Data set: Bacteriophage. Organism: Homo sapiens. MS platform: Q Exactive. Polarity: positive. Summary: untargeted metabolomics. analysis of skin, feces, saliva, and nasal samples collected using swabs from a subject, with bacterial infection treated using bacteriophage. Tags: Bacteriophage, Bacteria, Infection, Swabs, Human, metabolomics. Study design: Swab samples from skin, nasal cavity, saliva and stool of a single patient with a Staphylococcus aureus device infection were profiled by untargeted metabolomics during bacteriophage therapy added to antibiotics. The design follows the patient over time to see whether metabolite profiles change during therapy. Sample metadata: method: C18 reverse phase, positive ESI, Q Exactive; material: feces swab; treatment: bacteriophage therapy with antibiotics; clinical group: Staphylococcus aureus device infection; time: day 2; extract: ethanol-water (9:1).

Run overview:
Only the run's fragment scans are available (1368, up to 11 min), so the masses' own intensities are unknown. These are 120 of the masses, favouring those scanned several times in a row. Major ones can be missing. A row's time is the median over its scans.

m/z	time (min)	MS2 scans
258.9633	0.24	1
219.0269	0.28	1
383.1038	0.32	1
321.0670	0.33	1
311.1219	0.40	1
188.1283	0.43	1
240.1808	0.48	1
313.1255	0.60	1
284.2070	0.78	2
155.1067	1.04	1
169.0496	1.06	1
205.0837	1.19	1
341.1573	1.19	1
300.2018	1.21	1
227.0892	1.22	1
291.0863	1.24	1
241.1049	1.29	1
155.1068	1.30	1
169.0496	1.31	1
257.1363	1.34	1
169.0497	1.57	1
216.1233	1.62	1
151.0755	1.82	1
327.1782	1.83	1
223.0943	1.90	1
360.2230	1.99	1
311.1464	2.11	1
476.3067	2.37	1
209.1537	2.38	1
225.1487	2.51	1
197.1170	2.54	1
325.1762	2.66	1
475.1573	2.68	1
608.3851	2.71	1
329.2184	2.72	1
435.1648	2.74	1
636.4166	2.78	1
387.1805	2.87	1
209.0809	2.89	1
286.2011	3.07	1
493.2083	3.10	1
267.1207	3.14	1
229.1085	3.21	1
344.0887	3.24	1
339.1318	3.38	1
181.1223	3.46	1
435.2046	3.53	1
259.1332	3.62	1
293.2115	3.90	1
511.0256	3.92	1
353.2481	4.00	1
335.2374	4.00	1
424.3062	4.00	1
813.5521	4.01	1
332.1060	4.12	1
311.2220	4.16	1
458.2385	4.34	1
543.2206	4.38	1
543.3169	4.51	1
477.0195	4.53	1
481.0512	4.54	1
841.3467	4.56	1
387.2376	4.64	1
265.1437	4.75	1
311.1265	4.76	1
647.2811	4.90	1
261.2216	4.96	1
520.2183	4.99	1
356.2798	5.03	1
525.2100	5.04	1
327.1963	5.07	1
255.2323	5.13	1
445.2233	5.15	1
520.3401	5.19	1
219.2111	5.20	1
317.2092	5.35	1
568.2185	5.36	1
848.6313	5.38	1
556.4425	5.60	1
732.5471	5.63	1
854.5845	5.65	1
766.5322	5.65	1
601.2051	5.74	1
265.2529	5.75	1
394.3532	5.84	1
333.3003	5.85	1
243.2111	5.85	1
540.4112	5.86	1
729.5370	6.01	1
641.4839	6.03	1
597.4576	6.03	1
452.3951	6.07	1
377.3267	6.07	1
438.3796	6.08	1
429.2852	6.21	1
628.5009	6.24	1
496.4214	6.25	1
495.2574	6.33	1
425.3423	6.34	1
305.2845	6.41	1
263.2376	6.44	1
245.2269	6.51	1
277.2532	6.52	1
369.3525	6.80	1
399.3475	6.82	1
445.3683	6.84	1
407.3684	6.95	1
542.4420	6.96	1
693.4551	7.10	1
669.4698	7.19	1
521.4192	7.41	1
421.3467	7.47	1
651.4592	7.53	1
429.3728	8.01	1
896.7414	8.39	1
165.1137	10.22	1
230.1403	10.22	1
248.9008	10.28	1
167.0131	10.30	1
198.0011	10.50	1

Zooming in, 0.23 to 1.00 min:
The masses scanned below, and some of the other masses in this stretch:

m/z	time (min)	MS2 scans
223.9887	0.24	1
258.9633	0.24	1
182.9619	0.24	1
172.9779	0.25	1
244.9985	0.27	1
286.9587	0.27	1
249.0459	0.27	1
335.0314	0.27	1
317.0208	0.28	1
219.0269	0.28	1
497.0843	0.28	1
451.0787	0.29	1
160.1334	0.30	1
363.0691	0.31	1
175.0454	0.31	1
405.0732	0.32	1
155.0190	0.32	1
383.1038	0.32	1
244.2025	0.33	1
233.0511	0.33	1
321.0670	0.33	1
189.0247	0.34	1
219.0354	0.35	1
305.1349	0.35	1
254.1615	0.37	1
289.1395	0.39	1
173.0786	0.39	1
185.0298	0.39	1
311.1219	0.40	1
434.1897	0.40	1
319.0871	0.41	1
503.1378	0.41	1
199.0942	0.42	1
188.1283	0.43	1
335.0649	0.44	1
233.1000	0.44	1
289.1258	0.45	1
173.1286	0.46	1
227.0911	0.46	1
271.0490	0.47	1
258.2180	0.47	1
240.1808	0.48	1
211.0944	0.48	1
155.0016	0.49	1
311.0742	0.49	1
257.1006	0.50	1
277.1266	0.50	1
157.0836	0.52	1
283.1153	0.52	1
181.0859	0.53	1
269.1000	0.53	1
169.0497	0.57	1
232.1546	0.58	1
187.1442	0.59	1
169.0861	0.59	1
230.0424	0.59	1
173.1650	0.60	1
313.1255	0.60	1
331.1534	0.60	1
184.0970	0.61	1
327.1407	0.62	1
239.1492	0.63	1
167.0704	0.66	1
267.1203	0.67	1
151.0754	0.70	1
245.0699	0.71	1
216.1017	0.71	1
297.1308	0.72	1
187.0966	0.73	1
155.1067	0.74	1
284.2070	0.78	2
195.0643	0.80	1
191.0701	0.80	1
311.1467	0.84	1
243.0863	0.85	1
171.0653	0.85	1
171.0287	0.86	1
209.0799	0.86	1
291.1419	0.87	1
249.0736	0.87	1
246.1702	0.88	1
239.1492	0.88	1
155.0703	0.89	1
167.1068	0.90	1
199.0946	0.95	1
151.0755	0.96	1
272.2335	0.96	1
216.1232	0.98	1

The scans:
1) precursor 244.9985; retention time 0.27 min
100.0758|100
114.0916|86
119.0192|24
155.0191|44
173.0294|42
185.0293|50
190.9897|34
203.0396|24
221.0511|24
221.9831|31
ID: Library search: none. No formula scored well.

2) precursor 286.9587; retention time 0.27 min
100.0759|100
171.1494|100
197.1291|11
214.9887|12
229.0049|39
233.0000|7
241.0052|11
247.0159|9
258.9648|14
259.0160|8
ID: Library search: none. No formula scored well. Mass differences fit CO to 258.9648.

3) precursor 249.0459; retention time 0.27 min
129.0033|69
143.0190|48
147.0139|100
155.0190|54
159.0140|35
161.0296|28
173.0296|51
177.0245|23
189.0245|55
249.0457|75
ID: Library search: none. No formula scored well. Mass differences fit C2H4O2 to 189.0245.

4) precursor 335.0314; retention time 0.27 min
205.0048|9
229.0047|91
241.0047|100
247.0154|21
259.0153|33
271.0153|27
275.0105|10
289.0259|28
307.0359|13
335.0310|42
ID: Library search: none. Tentative formulas, best first: C11H13Cl2N4O4+ 0.13; C12H12N2NaO6S+ 0.11. Mass differences fit CO to 307.0359, CH2O2 to 289.0259, C2H4O2 to 275.0105, CH2O2 + H2O to 271.0153.

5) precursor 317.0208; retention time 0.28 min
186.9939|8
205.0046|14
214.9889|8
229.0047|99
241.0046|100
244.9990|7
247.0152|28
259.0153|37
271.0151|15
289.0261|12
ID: Reads as metal adduct ion. (p = 0.79)

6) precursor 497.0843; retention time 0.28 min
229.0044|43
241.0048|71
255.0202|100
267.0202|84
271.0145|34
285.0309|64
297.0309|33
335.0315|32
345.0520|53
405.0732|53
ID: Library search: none. No formula scored well. Mass differences fit C6H10O5 to 335.0315.

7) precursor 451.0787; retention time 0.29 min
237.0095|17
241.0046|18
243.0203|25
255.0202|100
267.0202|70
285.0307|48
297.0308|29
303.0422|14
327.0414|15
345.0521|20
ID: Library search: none. Tentative formulas, best first: C17H20N2NaO9S+ 0.48.

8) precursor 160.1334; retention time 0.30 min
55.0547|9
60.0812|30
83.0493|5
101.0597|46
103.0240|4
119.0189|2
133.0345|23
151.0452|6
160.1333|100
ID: Tentative composition C8H18NO2+. This spectrum alone may not be enough to confirm it. (p = 0.84).
Annotated peaks:
- 55.0547 = C4H7+ (loss of C4H11NO2)
- 60.0812 = C3H10N+ (loss of C5H8O2)
- 83.0493 = C5H7O+
- 101.0597 = C5H9O2+ (loss of C3H9N)
- 160.1333 = C8H18NO2+ precursor

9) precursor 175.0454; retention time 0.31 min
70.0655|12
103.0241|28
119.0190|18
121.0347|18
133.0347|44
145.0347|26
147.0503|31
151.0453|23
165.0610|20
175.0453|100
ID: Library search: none. No formula scored well. Mass differences fit CO to 147.0503, CH2O to 145.0347, C2H2O to 133.0347.

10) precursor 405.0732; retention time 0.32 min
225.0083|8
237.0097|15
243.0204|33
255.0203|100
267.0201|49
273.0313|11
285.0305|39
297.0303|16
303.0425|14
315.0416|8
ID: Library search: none. No formula scored well. Mass differences fit C5H8O4 to 273.0313, C6H10O5 to 243.0204.

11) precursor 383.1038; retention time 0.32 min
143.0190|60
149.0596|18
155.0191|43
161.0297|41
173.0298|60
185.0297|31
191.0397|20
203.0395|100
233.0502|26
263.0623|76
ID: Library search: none. No formula scored well. Mass differences fit C6H12O6 to 203.0395.

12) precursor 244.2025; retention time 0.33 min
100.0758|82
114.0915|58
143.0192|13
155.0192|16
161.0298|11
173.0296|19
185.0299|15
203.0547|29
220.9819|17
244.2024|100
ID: Tentative composition C12H26N3O2+. (p = 0.53).
Annotated peaks:
- 100.0758 = C5H10NO+ (loss of C7H16N2O)
- 114.0915 = C6H12NO+ (loss of C6H14N2O)
- 244.2024 = C12H26N3O2+ precursor

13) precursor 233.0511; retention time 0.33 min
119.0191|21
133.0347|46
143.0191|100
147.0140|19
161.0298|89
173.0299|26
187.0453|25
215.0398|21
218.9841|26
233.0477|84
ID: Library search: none. No formula scored well. Mass differences fit H2O to 215.0398, CH2O2 to 187.0453, C2H4O2 to 173.0299.

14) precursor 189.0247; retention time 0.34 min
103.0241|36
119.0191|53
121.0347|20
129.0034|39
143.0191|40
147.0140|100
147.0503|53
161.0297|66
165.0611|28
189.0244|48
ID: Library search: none. No formula scored well. Mass differences fit CO to 161.0297, C2H2O to 147.0140, CH2O2 to 143.0191, C2H4O2 to 129.0034.

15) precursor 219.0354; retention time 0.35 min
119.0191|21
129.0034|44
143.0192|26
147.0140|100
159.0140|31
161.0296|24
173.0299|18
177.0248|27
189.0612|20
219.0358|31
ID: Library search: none. No formula scored well. Mass differences fit C2H2O to 177.0248, CH2O2 to 173.0299, C2H4O2 to 159.0140.

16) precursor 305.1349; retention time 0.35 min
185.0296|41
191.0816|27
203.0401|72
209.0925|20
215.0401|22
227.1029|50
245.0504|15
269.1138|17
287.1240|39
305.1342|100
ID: Tentative composition C12H21N2O7+. This spectrum alone may not be enough to confirm it. (p = 0.59).
Annotated peaks:
- 191.0816 = C10H11N2O2+
- 209.0925 = C10H13N2O3+
- 227.1029 = C10H15N2O4+ (loss of C2H6O3)
- 269.1138 = C12H17N2O5+ (loss of 2 H2O)
- 287.1240 = C12H19N2O6+ (loss of H2O)
- 305.1342 = C12H21N2O7+ precursor

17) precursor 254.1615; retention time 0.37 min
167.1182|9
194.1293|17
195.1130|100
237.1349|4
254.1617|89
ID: The ion is C11H20N5O2+. (p = 1.00). Likely class: Carboxylic acids and derivatives.
Annotated peaks:
- 167.1182 = C9H15N2O+ (loss of C2H5N3O)
- 194.1293 = C10H16N3O+ (loss of CH4N2O)
- 195.1130 = C10H15N2O2+ (loss of CH5N3)
- 237.1349 = C11H17N4O2+ (loss of NH3)
- 254.1617 = C11H20N5O2+ precursor

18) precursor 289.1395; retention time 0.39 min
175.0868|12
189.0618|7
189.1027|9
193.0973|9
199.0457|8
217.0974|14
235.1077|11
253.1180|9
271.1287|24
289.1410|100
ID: Likely formula C12H20N2O6 ([M+H]+, ion C12H21N2O6+). (p = 0.95).
Annotated peaks:
- 175.0868 = C10H11N2O+
- 189.1027 = C11H13N2O+
- 193.0973 = C10H13N2O2+
- 217.0974 = C12H13N2O2+
- 235.1077 = C12H15N2O3+ (loss of 3 H2O)
- 253.1180 = C12H17N2O4+ (loss of 2 H2O)
- 271.1287 = C12H19N2O5+ (loss of H2O)
- 289.1410 = C12H21N2O6+ precursor

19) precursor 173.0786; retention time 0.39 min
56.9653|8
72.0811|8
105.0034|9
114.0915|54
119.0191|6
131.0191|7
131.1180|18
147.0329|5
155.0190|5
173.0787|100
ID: Tentative composition C6H14NaO4+. This scan alone may not settle the call.

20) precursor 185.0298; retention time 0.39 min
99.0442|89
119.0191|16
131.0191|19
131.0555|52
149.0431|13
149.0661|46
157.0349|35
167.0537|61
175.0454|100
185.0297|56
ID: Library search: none. No formula scored well. Mass differences fit CO to 157.0349.

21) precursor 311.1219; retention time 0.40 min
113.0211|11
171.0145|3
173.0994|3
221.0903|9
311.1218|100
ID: Comes out with scan 18, and the two masses fit one molecule, C12H20N2O6, as [M+H]+ there and [M+Na]+ here. So this ion is probably C12H20N2NaO6+.
Annotated peaks:
- 113.0211 = C3H6NaO3+ (loss of C9H14N2O3)
- 221.0903 = C9H14N2NaO3+ (loss of C3H6O3)
- 311.1218 = C12H20N2NaO6+ precursor

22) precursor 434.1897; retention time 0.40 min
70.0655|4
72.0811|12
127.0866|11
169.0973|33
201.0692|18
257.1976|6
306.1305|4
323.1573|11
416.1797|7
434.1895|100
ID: Likely formula C17H31N5O4S2 ([M+H]+, ion C17H32N5O4S2+). (p = 0.87). Likely class: Carboxylic acids and derivatives.
Annotated peaks:
- 70.0655 = C4H8N+
- 72.0811 = C4H10N+
- 127.0866 = C6H11N2O+
- 169.0973 = C8H13N2O2+
- 201.0692 = C8H13N2O2S+
- 257.1976 = C12H25N4O2+ (loss of C5H7NO2S2)
- 306.1305 = C12H24N3O2S2+ (loss of C5H8N2O2)
- 323.1573 = C12H27N4O2S2+ (loss of C5H5NO2)
- 416.1797 = C17H30N5O3S2+ (loss of H2O)
- 434.1895 = C17H32N5O4S2+ precursor

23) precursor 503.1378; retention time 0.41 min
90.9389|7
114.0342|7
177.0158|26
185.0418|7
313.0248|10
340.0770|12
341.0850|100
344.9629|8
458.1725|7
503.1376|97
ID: Likely formula C19H28O14 ([M+Na]+, ion C19H28NaO14+). This scan alone may not settle the call. (p = 0.93).
Annotated peaks:
- 177.0158 = C7H6NaO4+
- 185.0418 = C6H10NaO5+
- 340.0770 = C13H17NaO9+•
- 341.0850 = C13H18NaO9+ (loss of C6H10O5)
- 503.1376 = C19H28NaO14+ precursor
Candidates for C19H28O14 [M+Na]+, with the chance of each:
- COc1cc(O)cc(OC2OC(CO)C(O)C(O)C2O)c1OC1OC(CO)C(O)C(O)C1O (in silico) 0.10
- COc1c(OC2OC(CO)C(O)C(O)C2O)ccc(OC2OC(CO)C(O)C(O)C2O)c1O (in silico) 0.04
- COc1cc(OC2OC(CO)C(O)C(O)C2O)cc(O)c1OC1OC(CO)C(O)C(O)C1O (in silico) 0.03
- not listed 0.83

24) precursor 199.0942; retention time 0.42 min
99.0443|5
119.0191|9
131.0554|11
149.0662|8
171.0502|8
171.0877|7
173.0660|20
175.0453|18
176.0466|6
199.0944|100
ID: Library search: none. No formula scored well. Low-mass fragments fit 171.0877 C6H11N4O2+.

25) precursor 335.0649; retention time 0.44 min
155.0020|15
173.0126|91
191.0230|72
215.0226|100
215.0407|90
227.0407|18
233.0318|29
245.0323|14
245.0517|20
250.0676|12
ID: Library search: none. No formula scored well. Mass differences fit C6H10O5 to 173.0126, C6H12O6 to 155.0020.

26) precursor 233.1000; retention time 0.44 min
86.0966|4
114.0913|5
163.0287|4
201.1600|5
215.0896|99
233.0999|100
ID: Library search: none. Tentative formulas, best first: C14H17OS+ 0.15. Mass differences fit H2O to 215.0896.

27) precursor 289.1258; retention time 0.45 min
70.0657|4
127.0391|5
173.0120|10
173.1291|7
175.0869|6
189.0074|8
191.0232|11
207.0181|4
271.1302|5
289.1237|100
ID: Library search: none. No formula scored well. Low-mass fragments fit 173.1291 C8H17N2O2+, 70.0657 C4H8N+.

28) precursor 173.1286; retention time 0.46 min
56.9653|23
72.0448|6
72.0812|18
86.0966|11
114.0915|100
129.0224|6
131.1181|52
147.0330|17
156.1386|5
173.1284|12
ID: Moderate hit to N-(4-acetamidobutyl)acetamide, CC(=O)NCCCCNC(C)=O; C8H16N2O2 as [M+H]+. The formula is firmer than the structure.
Annotated peaks:
- 72.0448 = C3H6NO+ (loss of C5H11NO)
- 72.0812 = C4H10N+ (loss of C4H7NO2)
- 86.0966 = C5H12N+ (loss of C3H5NO2)
- 114.0915 = C6H12NO+ (loss of C2H5NO)
- 131.1181 = C6H15N2O+ (loss of C2H2O)
- 173.1284 = C8H17N2O2+ precursor

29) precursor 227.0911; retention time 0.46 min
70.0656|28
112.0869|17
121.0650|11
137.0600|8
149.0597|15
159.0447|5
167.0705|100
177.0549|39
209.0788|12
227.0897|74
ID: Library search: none. No formula scored well. Mass differences fit C2H4O2 to 167.0705. Low-mass fragments fit 137.0600 C8H9O2+, 121.0650 C8H9O+, 112.0869 C5H10N3+, 70.0656 C4H8N+.

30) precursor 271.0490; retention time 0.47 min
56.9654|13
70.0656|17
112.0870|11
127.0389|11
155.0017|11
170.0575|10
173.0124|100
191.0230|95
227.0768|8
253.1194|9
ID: Reads as metal adduct ion. (p = 0.67)

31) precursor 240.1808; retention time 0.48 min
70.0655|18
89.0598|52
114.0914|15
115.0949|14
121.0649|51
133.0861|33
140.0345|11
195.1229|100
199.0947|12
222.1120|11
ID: Likely formula C10H22O5 ([M+NH4]+, ion C10H26NO5+). (p = 0.88). Likely class: Organooxygen compounds. This scan alone may not settle the call.
Annotated peaks:
- 89.0598 = C4H9O2+
- 121.0649 = C8H9O+
- 195.1229 = C8H19O5+ (loss of C2H7N)
Candidates for C10H22O5 [M+NH4]+, with the chance of each:
- 3,6,9,12-Tetraoxatetradecan-1-ol, CCOCCOCCOCCOCCO 0.39
- not listed 0.61

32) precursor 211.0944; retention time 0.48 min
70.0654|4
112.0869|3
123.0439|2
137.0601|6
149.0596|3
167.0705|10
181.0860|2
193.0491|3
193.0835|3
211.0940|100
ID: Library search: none. No formula scored well. Mass differences fit H2O to 193.0835. Low-mass fragments fit 137.0601 C8H9O2+, 123.0439 C7H7O2+, 112.0869 C5H10N3+, 70.0654 C4H8N+.

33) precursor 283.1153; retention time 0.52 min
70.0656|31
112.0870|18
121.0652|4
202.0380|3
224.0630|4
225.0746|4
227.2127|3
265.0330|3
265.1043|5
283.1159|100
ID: Ion C10H15N6O4+; neutral C10H14N6O4, RDBE 7; structure open.
Annotated peaks:
- 70.0656 = C4H8N+
- 112.0870 = C5H10N3+ (loss of C5H5N3O4)
- 225.0746 = C9H11N3O4+•
- 265.1043 = C10H13N6O3+ (loss of H2O)
- 283.1159 = C10H15N6O4+ precursor

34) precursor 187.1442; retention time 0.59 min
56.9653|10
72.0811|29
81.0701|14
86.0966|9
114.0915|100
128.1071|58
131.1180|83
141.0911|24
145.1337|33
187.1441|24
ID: Likely formula C9H18N2O2 ([M+H]+, ion C9H19N2O2+). (p = 0.95).
Annotated peaks:
- 72.0811 = C4H10N+ (loss of C5H9NO2)
- 81.0701 = C6H9+ (loss of C3H10N2O2)
- 86.0966 = C5H12N+ (loss of C4H7NO2)
- 114.0915 = C6H12NO+ (loss of C3H7NO)
- 128.1071 = C7H14NO+ (loss of C2H5NO)
- 131.1180 = C6H15N2O+ (loss of C3H4O)
- 141.0911 = C8H13O2+ (loss of CH6N2)
- 145.1337 = C7H17N2O+ (loss of C2H2O)
- 187.1441 = C9H19N2O2+ precursor
Candidates for C9H18N2O2 [M+H]+, with the chance of each:
- N-(4-acetamidobutyl)propanamide, CCC(=O)NCCCCNC(C)=O (in silico) 0.23
- not listed 0.77

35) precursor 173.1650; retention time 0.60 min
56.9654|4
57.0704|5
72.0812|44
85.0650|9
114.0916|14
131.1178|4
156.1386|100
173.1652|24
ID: Likely formula C9H20N2O ([M+H]+, ion C9H21N2O+). (p = 0.99).
Annotated peaks:
- 57.0704 = C4H9+ (loss of C5H12N2O)
- 72.0812 = C4H10N+ (loss of C5H11NO)
- 85.0650 = C5H9O+ (loss of C4H12N2)
- 114.0916 = C6H12NO+ (loss of C3H9N)
- 131.1178 = C6H15N2O+ (loss of C3H6)
- 156.1386 = C9H18NO+ (loss of NH3)
- 173.1652 = C9H21N2O+ precursor

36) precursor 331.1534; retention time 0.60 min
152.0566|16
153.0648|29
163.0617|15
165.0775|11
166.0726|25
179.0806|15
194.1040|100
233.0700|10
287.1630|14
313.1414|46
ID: Likely formula C15H18N6O3 ([M+H]+, ion C15H19N6O3+). (p = 0.94).
Annotated peaks:
- 152.0566 = C5H6N5O+ (loss of C10H13NO2)
- 153.0648 = C5H7N5O+•
- 163.0617 = C7H7N4O+ (loss of C8H12N2O2)
- 165.0775 = C7H9N4O+ (loss of C8H10N2O2)
- 166.0726 = C6H8N5O+ (loss of C9H11NO2)
- 179.0806 = C7H9N5O+•
- 194.1040 = C8H12N5O+ (loss of C7H7NO2)
- 233.0700 = C13H7N5+•
- 287.1630 = C14H19N6O+ (loss of CO2)
- 313.1414 = C15H17N6O2+ (loss of H2O)
Candidates for C15H18N6O3 [M+H]+, with the chance of each:
- CN1c2c(nc(N)[nH]c2=O)NCC1CNc1ccc(C(=O)O)cc1 0.45
- Nc1nc2c(c(=O)[nH]1)NC(CCNc1ccc(C(=O)O)cc1)CN2 0.16
- not listed 0.39

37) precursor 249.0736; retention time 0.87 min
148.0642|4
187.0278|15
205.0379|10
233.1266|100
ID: Tentative composition C11H14NaO5+. Another ion of the same compound would help confirm this. Some main peaks are unassigned, so the spectrum may be mixed.

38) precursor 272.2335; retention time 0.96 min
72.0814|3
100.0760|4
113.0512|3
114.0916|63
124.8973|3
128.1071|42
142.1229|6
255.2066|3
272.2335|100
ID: The ion is C14H30N3O2+. (p = 0.98).
Annotated peaks:
- 72.0814 = C4H10N+
- 100.0760 = C5H10NO+ (loss of C9H20N2O)
- 114.0916 = C6H12NO+ (loss of C8H18N2O)
- 128.1071 = C7H14NO+ (loss of C7H16N2O)
- 142.1229 = C8H16NO+ (loss of C6H14N2O)
- 255.2066 = C14H27N2O2+ (loss of NH3)
- 272.2335 = C14H30N3O2+ precursor

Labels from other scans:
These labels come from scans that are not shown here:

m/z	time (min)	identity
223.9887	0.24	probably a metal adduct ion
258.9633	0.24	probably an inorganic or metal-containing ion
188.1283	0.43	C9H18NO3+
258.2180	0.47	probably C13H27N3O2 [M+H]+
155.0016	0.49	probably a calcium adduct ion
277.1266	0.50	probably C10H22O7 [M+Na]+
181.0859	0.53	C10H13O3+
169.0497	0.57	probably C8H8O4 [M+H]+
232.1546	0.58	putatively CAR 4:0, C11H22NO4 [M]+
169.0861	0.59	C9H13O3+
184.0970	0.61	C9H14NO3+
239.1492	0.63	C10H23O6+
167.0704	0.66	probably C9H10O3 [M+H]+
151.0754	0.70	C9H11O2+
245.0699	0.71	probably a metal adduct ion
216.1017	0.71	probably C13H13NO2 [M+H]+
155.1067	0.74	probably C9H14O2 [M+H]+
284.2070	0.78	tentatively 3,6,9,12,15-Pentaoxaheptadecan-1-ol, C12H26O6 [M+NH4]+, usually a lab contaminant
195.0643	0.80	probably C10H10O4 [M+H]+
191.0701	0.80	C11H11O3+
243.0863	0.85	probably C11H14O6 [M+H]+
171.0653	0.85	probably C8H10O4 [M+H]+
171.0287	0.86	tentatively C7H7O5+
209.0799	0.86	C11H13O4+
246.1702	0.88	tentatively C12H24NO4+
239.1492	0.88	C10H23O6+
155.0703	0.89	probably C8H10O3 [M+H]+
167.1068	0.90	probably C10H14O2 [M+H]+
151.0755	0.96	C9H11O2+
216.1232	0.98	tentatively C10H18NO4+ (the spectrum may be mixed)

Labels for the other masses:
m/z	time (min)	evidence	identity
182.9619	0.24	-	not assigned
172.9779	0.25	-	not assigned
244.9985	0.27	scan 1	not assigned
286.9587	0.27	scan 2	not assigned
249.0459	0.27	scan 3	not assigned
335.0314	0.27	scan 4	not assigned
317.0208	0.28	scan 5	probably a metal adduct ion
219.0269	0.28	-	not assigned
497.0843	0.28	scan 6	not assigned
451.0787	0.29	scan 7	not assigned
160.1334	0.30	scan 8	tentatively C8H18NO2+
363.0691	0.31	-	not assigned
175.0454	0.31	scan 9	not assigned
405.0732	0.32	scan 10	not assigned
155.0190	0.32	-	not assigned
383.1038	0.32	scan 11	not assigned
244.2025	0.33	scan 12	tentatively C12H26N3O2+
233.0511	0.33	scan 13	not assigned
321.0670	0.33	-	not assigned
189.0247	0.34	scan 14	not assigned
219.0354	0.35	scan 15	not assigned
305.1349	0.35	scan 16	tentatively C12H21N2O7+
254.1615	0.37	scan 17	C11H20N5O2+
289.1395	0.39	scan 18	probably C12H20N2O6 [M+H]+
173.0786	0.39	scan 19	tentatively C6H14NaO4+
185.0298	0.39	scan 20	not assigned
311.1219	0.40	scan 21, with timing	probably [M+Na]+ of the molecule that gives 289.1395 (C12H20N2O6)
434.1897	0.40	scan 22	probably C17H31N5O4S2 [M+H]+
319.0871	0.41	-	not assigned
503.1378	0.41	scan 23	probably C19H28O14 [M+Na]+
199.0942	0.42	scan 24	not assigned
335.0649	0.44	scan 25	not assigned
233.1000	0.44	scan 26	not assigned
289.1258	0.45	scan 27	not assigned
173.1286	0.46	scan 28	tentatively N-(4-acetamidobutyl)acetamide or an isomer, C8H16N2O2 [M+H]+
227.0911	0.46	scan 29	not assigned
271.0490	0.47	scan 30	probably a metal adduct ion
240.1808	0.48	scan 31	probably C10H22O5 [M+NH4]+
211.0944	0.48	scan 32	not assigned
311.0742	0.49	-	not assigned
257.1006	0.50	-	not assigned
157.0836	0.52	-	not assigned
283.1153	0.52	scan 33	C10H15N6O4+
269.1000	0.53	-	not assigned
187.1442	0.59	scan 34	probably C9H18N2O2 [M+H]+
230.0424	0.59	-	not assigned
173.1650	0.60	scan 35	probably C9H20N2O [M+H]+
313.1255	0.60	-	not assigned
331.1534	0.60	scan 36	probably C15H18N6O3 [M+H]+
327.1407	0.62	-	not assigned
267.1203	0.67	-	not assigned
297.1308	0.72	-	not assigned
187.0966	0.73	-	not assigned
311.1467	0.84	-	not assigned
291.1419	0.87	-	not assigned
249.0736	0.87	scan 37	tentatively C11H14NaO5+ (the spectrum may be mixed)
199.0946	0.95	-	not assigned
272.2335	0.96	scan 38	C14H30N3O2+

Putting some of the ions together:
- At 0.39 min, 2 masses probably come from one molecule, C12H20N2O6: 289.1395 [M+H]+ and 311.1219 [M+Na]+.